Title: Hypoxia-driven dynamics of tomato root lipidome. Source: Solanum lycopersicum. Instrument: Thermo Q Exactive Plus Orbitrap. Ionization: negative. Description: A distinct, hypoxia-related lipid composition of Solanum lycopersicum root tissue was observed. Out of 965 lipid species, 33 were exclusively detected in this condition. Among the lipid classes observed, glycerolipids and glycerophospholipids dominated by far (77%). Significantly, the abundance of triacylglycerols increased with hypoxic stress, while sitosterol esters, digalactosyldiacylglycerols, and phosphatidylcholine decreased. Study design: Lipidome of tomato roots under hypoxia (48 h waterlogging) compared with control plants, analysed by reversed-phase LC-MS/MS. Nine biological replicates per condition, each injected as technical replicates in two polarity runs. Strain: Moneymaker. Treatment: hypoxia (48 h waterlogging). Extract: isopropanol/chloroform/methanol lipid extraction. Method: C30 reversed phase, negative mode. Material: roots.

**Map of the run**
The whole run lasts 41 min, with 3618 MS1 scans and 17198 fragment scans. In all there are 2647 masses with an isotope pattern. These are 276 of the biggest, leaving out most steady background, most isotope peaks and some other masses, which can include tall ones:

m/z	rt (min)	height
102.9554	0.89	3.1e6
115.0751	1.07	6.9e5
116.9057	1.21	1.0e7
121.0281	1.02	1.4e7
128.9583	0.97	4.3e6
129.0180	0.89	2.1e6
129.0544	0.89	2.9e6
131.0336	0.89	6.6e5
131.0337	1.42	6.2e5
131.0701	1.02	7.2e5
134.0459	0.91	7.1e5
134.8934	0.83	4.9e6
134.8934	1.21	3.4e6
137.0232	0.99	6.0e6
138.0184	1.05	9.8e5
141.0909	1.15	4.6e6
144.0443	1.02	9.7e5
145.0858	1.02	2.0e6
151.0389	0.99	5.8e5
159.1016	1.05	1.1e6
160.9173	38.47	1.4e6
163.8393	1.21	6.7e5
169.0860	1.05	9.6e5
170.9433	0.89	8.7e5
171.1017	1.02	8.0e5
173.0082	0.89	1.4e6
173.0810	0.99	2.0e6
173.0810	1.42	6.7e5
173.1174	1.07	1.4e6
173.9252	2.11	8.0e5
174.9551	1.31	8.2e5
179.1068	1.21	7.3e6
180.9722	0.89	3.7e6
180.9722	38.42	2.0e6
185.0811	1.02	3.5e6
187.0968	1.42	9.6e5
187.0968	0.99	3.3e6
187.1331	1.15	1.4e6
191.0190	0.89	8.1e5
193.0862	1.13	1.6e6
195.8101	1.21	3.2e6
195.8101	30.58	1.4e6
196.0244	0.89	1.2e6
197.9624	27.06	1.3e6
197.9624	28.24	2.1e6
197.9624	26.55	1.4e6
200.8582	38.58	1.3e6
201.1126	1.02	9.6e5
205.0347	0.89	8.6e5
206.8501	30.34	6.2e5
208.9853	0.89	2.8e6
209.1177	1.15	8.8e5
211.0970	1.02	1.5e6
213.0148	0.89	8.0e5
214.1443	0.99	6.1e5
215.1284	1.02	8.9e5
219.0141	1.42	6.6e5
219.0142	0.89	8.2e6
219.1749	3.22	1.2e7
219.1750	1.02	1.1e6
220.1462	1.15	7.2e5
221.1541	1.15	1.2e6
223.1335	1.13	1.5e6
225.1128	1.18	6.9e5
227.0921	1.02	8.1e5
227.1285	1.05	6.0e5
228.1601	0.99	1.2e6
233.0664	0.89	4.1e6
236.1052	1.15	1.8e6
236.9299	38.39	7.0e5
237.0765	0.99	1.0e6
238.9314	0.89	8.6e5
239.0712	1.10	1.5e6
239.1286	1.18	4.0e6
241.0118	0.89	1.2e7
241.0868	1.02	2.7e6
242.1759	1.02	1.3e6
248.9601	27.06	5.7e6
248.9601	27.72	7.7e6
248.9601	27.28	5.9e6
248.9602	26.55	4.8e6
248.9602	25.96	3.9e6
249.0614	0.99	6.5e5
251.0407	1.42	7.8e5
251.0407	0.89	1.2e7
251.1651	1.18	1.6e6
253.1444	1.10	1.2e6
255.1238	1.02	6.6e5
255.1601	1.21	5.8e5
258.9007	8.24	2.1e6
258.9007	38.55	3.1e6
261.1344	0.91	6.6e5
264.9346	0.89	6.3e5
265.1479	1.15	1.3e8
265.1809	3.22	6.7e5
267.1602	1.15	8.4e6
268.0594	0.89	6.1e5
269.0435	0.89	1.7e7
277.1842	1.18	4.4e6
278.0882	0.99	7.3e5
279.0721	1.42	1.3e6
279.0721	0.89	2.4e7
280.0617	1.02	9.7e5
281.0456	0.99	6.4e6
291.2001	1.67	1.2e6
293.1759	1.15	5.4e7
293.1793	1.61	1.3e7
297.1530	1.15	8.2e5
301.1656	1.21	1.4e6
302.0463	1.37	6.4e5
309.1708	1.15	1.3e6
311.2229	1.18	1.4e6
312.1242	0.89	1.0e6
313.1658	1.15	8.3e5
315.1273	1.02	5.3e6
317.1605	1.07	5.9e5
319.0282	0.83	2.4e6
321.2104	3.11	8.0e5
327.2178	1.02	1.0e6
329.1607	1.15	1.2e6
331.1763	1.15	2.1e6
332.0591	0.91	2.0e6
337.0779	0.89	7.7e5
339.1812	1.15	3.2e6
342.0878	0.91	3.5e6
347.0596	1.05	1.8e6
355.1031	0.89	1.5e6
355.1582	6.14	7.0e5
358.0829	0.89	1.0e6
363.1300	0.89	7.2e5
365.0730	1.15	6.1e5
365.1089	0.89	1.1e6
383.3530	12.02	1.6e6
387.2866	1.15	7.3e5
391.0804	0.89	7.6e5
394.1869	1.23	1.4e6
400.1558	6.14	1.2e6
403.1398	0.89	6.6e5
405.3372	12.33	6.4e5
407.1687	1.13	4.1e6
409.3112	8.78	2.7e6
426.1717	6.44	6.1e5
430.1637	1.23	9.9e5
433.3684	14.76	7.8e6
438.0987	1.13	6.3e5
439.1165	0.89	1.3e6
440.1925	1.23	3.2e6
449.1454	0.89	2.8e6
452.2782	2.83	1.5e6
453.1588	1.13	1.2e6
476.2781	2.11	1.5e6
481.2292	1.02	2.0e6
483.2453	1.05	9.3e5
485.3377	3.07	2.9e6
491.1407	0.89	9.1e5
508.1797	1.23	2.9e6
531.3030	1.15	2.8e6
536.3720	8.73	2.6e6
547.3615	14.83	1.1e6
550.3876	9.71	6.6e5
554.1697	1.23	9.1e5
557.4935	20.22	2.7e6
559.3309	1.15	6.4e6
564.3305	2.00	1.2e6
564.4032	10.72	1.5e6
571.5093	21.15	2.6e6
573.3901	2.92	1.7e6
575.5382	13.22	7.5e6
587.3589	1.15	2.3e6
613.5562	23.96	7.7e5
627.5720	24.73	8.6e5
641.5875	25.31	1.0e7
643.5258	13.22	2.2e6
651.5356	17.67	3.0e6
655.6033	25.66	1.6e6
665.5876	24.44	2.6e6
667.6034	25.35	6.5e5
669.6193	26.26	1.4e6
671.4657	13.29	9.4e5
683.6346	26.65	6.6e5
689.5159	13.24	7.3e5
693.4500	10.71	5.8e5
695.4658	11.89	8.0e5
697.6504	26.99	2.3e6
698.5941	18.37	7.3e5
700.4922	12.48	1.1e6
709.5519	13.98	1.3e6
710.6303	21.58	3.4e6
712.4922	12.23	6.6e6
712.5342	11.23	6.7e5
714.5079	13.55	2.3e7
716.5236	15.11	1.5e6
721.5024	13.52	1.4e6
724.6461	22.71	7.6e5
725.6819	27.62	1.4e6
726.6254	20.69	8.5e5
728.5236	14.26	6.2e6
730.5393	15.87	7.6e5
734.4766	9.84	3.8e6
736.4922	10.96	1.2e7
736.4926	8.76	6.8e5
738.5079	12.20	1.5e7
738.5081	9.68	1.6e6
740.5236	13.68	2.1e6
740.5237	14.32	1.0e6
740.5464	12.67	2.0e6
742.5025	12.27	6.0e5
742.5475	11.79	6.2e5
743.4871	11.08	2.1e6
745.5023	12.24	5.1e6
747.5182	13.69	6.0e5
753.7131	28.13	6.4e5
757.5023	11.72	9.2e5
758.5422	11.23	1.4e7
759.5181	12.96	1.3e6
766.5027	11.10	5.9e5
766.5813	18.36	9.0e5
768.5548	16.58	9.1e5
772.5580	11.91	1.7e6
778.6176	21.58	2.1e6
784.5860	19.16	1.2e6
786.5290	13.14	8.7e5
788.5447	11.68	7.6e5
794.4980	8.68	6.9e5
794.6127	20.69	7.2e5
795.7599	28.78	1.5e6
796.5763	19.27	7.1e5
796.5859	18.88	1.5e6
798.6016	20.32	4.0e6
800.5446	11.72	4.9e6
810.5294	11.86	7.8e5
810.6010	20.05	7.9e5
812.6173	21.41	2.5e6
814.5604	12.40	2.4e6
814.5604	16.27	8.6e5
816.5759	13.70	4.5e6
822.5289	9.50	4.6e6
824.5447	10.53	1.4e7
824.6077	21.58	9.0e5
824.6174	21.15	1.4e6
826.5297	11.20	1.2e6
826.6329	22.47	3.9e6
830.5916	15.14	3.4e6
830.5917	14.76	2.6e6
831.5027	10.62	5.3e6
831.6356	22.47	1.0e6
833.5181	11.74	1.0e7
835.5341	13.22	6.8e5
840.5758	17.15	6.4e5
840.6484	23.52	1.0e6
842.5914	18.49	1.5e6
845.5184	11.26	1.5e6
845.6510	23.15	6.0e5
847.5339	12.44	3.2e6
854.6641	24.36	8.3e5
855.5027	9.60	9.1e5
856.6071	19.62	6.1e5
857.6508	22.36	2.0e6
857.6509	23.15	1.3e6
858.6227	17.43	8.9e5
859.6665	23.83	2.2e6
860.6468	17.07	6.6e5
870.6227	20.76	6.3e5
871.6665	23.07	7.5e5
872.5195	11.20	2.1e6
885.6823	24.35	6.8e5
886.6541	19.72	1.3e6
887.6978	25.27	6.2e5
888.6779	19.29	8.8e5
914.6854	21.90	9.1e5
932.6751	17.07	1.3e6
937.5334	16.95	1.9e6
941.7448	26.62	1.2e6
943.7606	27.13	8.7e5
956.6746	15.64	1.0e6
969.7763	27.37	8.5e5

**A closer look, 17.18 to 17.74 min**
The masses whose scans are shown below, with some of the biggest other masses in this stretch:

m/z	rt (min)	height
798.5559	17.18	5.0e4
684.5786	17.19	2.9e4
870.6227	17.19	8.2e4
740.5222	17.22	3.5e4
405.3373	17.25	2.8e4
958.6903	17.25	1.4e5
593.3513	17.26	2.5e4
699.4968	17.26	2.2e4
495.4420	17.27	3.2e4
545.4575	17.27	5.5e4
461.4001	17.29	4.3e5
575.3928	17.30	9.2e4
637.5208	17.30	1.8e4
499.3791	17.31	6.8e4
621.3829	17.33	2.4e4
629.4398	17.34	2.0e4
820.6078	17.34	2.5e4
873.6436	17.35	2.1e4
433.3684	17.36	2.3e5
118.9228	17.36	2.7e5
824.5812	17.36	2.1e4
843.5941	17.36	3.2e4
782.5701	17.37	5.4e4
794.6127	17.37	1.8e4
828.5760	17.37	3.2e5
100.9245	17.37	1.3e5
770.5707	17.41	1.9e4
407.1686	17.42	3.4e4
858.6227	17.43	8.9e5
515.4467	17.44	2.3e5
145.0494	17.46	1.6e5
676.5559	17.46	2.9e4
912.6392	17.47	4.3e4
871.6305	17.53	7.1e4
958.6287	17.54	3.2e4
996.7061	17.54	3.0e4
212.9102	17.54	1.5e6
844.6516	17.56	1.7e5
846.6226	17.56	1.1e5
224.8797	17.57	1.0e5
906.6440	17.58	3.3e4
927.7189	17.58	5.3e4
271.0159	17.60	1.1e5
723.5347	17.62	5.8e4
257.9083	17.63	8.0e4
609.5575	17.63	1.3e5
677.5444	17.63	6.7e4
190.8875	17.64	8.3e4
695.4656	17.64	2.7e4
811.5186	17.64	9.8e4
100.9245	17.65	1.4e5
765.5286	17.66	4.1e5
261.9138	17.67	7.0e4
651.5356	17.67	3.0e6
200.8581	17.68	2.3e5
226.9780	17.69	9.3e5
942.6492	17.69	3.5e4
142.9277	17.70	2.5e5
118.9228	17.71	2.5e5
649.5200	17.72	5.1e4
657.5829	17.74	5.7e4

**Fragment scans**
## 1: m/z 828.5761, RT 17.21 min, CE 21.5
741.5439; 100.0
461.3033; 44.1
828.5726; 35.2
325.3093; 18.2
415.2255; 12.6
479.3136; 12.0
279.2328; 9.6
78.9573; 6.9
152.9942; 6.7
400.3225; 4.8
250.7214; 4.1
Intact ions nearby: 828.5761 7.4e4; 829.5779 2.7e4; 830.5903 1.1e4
C45H83NO10P-; most likely C45H84NO10P as [M-H]-. No structure assigned. Estimated probability 0.99. Likely class: Glycerophospholipids.
Peaks:
- m/z 828.5726 C45H83NO10P- (precursor)
- m/z 741.5439 C42H78O8P- (loss of C3H5NO2)
- m/z 479.3136 C24H48O7P-
- m/z 461.3033 C24H46O6P-
- m/z 415.2255 C21H36O6P-
- m/z 400.3225 C26H42NO2-
- m/z 279.2328 C18H31O2-

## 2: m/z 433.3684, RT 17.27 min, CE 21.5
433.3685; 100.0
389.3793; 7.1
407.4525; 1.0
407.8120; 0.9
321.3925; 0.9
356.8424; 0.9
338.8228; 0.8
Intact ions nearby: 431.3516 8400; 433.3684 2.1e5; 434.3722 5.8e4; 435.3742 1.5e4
Ion formula probably C28H49O3-. Estimated probability 0.85.
Peaks:
- m/z 433.3685 C28H49O3- (precursor)
- m/z 389.3793 C27H49O- (loss of CO2)

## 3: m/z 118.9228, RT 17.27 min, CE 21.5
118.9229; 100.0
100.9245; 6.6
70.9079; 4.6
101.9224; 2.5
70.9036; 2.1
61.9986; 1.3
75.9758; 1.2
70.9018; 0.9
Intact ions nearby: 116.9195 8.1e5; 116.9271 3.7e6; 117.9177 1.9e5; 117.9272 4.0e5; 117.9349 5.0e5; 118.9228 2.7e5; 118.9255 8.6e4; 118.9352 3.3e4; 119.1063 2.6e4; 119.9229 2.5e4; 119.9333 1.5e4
Reads as inorganic or metal-containing ion. Estimated probability 0.80.

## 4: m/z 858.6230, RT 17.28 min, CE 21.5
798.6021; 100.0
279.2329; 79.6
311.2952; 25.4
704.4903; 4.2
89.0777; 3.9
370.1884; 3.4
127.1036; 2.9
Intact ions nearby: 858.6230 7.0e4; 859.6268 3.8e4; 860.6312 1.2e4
Lipid: PC 18:2_20:0 (C46H88NO8P, [M+HCOO]-). Double-bond positions are not determined.
Peaks:
- m/z 798.6021 C45H85NO8P- (loss of C2H4O2)
- m/z 311.2952 C20H39O2-
- m/z 279.2329 C18H31O2-

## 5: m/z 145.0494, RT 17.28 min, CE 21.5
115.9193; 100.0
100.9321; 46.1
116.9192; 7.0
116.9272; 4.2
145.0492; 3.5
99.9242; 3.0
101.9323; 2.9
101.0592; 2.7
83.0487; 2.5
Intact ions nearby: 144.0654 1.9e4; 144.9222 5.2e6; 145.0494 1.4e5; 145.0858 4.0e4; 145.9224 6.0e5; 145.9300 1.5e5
Reads as inorganic or metal-containing ion. Estimated probability 0.80. The spectrum may be mixed.

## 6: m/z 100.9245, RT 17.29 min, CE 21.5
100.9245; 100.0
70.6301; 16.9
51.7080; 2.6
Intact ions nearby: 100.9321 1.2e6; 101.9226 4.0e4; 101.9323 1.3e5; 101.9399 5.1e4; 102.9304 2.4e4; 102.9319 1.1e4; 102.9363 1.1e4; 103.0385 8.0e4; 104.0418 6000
Reads as inorganic or metal-containing ion. This scan alone may not settle the call. Estimated probability 0.77. The spectrum may be mixed.

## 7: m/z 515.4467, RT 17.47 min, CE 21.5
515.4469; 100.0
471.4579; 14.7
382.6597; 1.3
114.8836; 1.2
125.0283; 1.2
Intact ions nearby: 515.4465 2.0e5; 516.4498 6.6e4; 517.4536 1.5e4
Ion formula C34H59O3-; adduct and structure open. Estimated probability 0.92.
Peaks:
- m/z 515.4469 C34H59O3- (precursor)
- m/z 471.4579 C33H59O- (loss of CO2)

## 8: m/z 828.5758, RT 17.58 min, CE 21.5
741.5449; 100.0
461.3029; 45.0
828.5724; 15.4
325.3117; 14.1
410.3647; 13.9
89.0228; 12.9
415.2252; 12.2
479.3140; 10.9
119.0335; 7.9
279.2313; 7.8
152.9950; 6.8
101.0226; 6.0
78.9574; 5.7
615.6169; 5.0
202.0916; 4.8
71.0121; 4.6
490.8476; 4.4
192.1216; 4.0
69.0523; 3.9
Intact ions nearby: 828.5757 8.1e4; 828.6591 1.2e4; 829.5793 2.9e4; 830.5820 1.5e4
C45H83NO10P-; most likely C45H84NO10P as [M-H]-. No structure assigned. Estimated probability 0.98.
Peaks:
- m/z 828.5724 C45H83NO10P- (precursor)
- m/z 741.5449 C42H78O8P- (loss of C3H5NO2)
- m/z 479.3140 C24H48O7P-
- m/z 461.3029 C24H46O6P-
- m/z 415.2252 C21H36O6P-
- m/z 410.3647 C25H48NO3-
- m/z 325.3117 C21H41O2-
- m/z 152.9950 C3H6O5P-

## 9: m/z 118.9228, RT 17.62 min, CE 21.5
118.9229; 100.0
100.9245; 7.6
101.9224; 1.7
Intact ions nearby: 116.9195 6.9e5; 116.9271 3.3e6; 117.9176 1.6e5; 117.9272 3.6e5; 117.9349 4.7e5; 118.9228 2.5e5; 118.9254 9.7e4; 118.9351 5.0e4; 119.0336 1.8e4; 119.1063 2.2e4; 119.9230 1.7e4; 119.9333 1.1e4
Reads as inorganic or metal-containing ion. This scan alone may not settle the call. Estimated probability 0.78.

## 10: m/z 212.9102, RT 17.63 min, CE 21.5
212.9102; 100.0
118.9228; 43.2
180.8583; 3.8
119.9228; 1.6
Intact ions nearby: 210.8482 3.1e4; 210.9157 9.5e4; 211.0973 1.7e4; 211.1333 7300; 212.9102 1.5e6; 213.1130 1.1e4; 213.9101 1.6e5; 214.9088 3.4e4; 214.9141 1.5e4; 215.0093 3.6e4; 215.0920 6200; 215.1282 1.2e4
Reads as inorganic or metal-containing ion. Estimated probability 0.80.

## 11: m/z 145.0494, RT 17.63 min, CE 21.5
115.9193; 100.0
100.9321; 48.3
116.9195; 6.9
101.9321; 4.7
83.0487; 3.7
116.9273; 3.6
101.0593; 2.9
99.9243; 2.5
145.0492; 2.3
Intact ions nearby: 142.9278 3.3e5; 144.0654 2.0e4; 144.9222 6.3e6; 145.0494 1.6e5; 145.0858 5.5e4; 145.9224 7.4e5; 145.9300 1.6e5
Reads as inorganic or metal-containing ion. Estimated probability 0.80. The spectrum may be mixed.

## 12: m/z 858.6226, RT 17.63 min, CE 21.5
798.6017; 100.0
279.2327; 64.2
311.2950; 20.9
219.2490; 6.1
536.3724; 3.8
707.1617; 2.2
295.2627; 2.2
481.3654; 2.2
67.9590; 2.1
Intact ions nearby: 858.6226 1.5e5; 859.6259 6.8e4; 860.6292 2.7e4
Level 3: PC 18:2_20:0 | C46H88NO8P | [M+HCOO]-. Double-bond positions are not determined.
Peaks:
- m/z 798.6017 C45H85NO8P- (loss of C2H4O2)
- m/z 311.2950 C20H39O2-
- m/z 279.2327 C18H31O2-

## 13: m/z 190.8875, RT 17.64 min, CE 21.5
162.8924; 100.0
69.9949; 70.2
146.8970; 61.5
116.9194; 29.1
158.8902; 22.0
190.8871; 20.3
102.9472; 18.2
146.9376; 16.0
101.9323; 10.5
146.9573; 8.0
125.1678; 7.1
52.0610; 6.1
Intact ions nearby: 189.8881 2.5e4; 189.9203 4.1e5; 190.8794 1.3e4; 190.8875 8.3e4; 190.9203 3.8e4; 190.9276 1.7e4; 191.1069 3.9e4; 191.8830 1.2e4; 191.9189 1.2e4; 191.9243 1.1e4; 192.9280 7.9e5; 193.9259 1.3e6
Reads as inorganic or metal-containing ion. Estimated probability 0.80. The spectrum may be mixed.

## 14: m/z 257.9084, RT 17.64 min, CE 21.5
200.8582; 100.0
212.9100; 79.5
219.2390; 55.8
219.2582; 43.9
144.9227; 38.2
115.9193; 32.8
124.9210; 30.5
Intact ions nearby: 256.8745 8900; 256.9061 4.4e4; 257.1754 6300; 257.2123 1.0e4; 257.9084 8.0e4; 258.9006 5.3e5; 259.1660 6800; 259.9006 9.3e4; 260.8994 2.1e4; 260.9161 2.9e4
Reads as inorganic or metal-containing ion. Estimated probability 0.80.

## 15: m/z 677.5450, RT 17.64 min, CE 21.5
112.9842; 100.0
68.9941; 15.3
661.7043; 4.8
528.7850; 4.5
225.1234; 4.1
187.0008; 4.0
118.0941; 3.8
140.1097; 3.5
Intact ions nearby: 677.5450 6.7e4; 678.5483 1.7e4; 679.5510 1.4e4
Ion formula probably C38H74N2NaO6-. Another ion of the same compound would help confirm this.

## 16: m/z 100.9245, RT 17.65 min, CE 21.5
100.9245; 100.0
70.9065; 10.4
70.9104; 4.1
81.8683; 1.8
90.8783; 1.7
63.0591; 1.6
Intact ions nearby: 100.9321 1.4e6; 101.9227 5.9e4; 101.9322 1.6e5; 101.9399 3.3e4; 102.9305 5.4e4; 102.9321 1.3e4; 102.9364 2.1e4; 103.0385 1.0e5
Reads as inorganic or metal-containing ion. Estimated probability 0.65. The spectrum may be mixed.

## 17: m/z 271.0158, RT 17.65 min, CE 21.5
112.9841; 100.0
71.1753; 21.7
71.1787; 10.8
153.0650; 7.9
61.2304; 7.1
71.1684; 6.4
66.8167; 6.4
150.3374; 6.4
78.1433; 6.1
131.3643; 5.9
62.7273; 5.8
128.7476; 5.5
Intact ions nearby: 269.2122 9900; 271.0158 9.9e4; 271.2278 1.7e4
Reads as inorganic or metal-containing ion. This scan alone may not settle the call. Estimated probability 0.78.

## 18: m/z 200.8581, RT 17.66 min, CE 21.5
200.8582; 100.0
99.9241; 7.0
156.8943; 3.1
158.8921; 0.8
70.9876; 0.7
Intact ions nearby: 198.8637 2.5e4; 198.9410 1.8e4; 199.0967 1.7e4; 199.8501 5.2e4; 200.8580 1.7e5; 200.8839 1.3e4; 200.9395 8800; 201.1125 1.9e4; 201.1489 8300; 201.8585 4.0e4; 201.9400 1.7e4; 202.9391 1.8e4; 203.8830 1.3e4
Reads as inorganic or metal-containing ion. Estimated probability 0.80.

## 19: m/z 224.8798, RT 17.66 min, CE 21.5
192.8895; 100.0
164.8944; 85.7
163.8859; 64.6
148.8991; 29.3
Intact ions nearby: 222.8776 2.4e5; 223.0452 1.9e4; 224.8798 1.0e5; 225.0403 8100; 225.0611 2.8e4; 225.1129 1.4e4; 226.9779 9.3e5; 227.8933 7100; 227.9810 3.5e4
Reads as inorganic or metal-containing ion. Estimated probability 0.80.

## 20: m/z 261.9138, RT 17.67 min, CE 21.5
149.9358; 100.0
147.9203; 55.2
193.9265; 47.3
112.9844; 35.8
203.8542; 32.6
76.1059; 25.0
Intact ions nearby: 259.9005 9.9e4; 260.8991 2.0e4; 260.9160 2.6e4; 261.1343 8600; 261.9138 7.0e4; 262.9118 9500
Reads as inorganic or metal-containing ion. Estimated probability 0.80.

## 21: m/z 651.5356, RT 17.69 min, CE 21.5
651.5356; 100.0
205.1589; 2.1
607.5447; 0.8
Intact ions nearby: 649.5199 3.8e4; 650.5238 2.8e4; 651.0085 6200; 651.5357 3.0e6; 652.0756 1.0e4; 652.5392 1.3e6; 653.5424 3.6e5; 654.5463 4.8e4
C43H71O4-; most likely C43H72O4 as [M-H]-. No structure assigned. Estimated probability 0.82.
Peaks:
- m/z 651.5356 C43H71O4- (precursor)
- m/z 607.5447 C42H71O2- (loss of CO2)
- m/z 205.1589 C14H21O-

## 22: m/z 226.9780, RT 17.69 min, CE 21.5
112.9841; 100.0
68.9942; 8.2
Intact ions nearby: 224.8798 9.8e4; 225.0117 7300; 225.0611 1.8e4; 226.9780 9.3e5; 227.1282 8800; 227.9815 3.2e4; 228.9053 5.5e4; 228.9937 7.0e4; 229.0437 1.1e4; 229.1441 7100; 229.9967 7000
Reads as inorganic or metal-containing ion. This scan alone may not settle the call. Estimated probability 0.78.

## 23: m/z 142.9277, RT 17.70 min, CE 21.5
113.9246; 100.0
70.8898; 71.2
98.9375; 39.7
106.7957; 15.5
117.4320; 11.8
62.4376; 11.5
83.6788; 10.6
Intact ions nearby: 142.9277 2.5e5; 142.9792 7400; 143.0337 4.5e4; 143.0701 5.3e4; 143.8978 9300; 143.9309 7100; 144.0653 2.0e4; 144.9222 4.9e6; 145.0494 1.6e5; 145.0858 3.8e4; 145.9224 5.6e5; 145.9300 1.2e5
Reads as inorganic or metal-containing ion. Estimated probability 0.80.

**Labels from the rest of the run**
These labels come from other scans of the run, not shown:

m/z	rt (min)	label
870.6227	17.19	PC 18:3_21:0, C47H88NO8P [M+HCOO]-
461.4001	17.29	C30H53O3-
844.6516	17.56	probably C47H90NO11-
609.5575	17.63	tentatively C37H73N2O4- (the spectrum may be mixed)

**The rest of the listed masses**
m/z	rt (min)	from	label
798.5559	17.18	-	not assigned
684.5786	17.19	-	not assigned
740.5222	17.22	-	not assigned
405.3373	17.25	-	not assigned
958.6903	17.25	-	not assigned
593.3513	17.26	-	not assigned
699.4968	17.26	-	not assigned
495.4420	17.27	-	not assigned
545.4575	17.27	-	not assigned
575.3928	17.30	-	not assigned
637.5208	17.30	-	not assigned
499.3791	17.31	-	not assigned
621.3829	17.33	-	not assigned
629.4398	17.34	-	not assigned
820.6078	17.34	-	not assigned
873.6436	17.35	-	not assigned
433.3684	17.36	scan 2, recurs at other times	tentatively C28H49O3- (perhaps background, or a peak's tail)
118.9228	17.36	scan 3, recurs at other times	probably an inorganic or metal-containing ion (perhaps background, or a peak's tail)
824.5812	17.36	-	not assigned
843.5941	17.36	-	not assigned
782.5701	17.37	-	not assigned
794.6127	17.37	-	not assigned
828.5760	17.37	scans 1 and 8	probably C45H84NO10P [M-H]-
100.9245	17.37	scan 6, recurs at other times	probably an inorganic or metal-containing ion (perhaps background, or a peak's tail)
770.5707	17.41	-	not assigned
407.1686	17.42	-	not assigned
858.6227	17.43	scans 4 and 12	PC 18:2_20:0, C46H88NO8P [M+HCOO]-
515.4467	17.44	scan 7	C34H59O3-
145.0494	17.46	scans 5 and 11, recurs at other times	probably an inorganic or metal-containing ion (perhaps background, or a peak's tail)
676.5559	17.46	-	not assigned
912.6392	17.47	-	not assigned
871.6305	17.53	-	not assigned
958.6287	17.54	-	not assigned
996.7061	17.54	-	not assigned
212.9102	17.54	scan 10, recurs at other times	probably an inorganic or metal-containing ion (perhaps background, or a peak's tail)
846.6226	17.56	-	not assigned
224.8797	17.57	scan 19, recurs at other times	probably an inorganic or metal-containing ion (perhaps background, or a peak's tail)
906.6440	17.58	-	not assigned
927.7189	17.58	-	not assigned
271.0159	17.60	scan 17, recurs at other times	probably an inorganic or metal-containing ion (perhaps background, or a peak's tail)
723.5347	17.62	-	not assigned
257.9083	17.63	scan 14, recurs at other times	probably an inorganic or metal-containing ion (perhaps background, or a peak's tail)
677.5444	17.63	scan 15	tentatively C38H74N2NaO6-
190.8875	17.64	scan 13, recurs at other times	probably an inorganic or metal-containing ion (perhaps background, or a peak's tail)
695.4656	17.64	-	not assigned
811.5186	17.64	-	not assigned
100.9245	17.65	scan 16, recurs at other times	probably an inorganic or metal-containing ion (perhaps background, or a peak's tail)
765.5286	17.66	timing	probably [M+CF3COO]- of the molecule that gives 651.5356 (C43H72O4)
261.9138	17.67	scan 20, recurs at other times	probably an inorganic or metal-containing ion (perhaps background, or a peak's tail)
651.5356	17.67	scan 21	probably C43H72O4 [M-H]-
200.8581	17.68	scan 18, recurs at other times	probably an inorganic or metal-containing ion (perhaps background, or a peak's tail)
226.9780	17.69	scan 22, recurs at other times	probably an inorganic or metal-containing ion (perhaps background, or a peak's tail)
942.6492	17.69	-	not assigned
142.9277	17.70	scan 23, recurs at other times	probably an inorganic or metal-containing ion (perhaps background, or a peak's tail)
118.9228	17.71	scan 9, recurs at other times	probably an inorganic or metal-containing ion (perhaps background, or a peak's tail)
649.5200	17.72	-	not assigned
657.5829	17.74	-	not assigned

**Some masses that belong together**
- At 17.67 min, 2 masses probably come from one molecule, C43H72O4: 651.5356 [M-H]- and 765.5286 [M+CF3COO]-.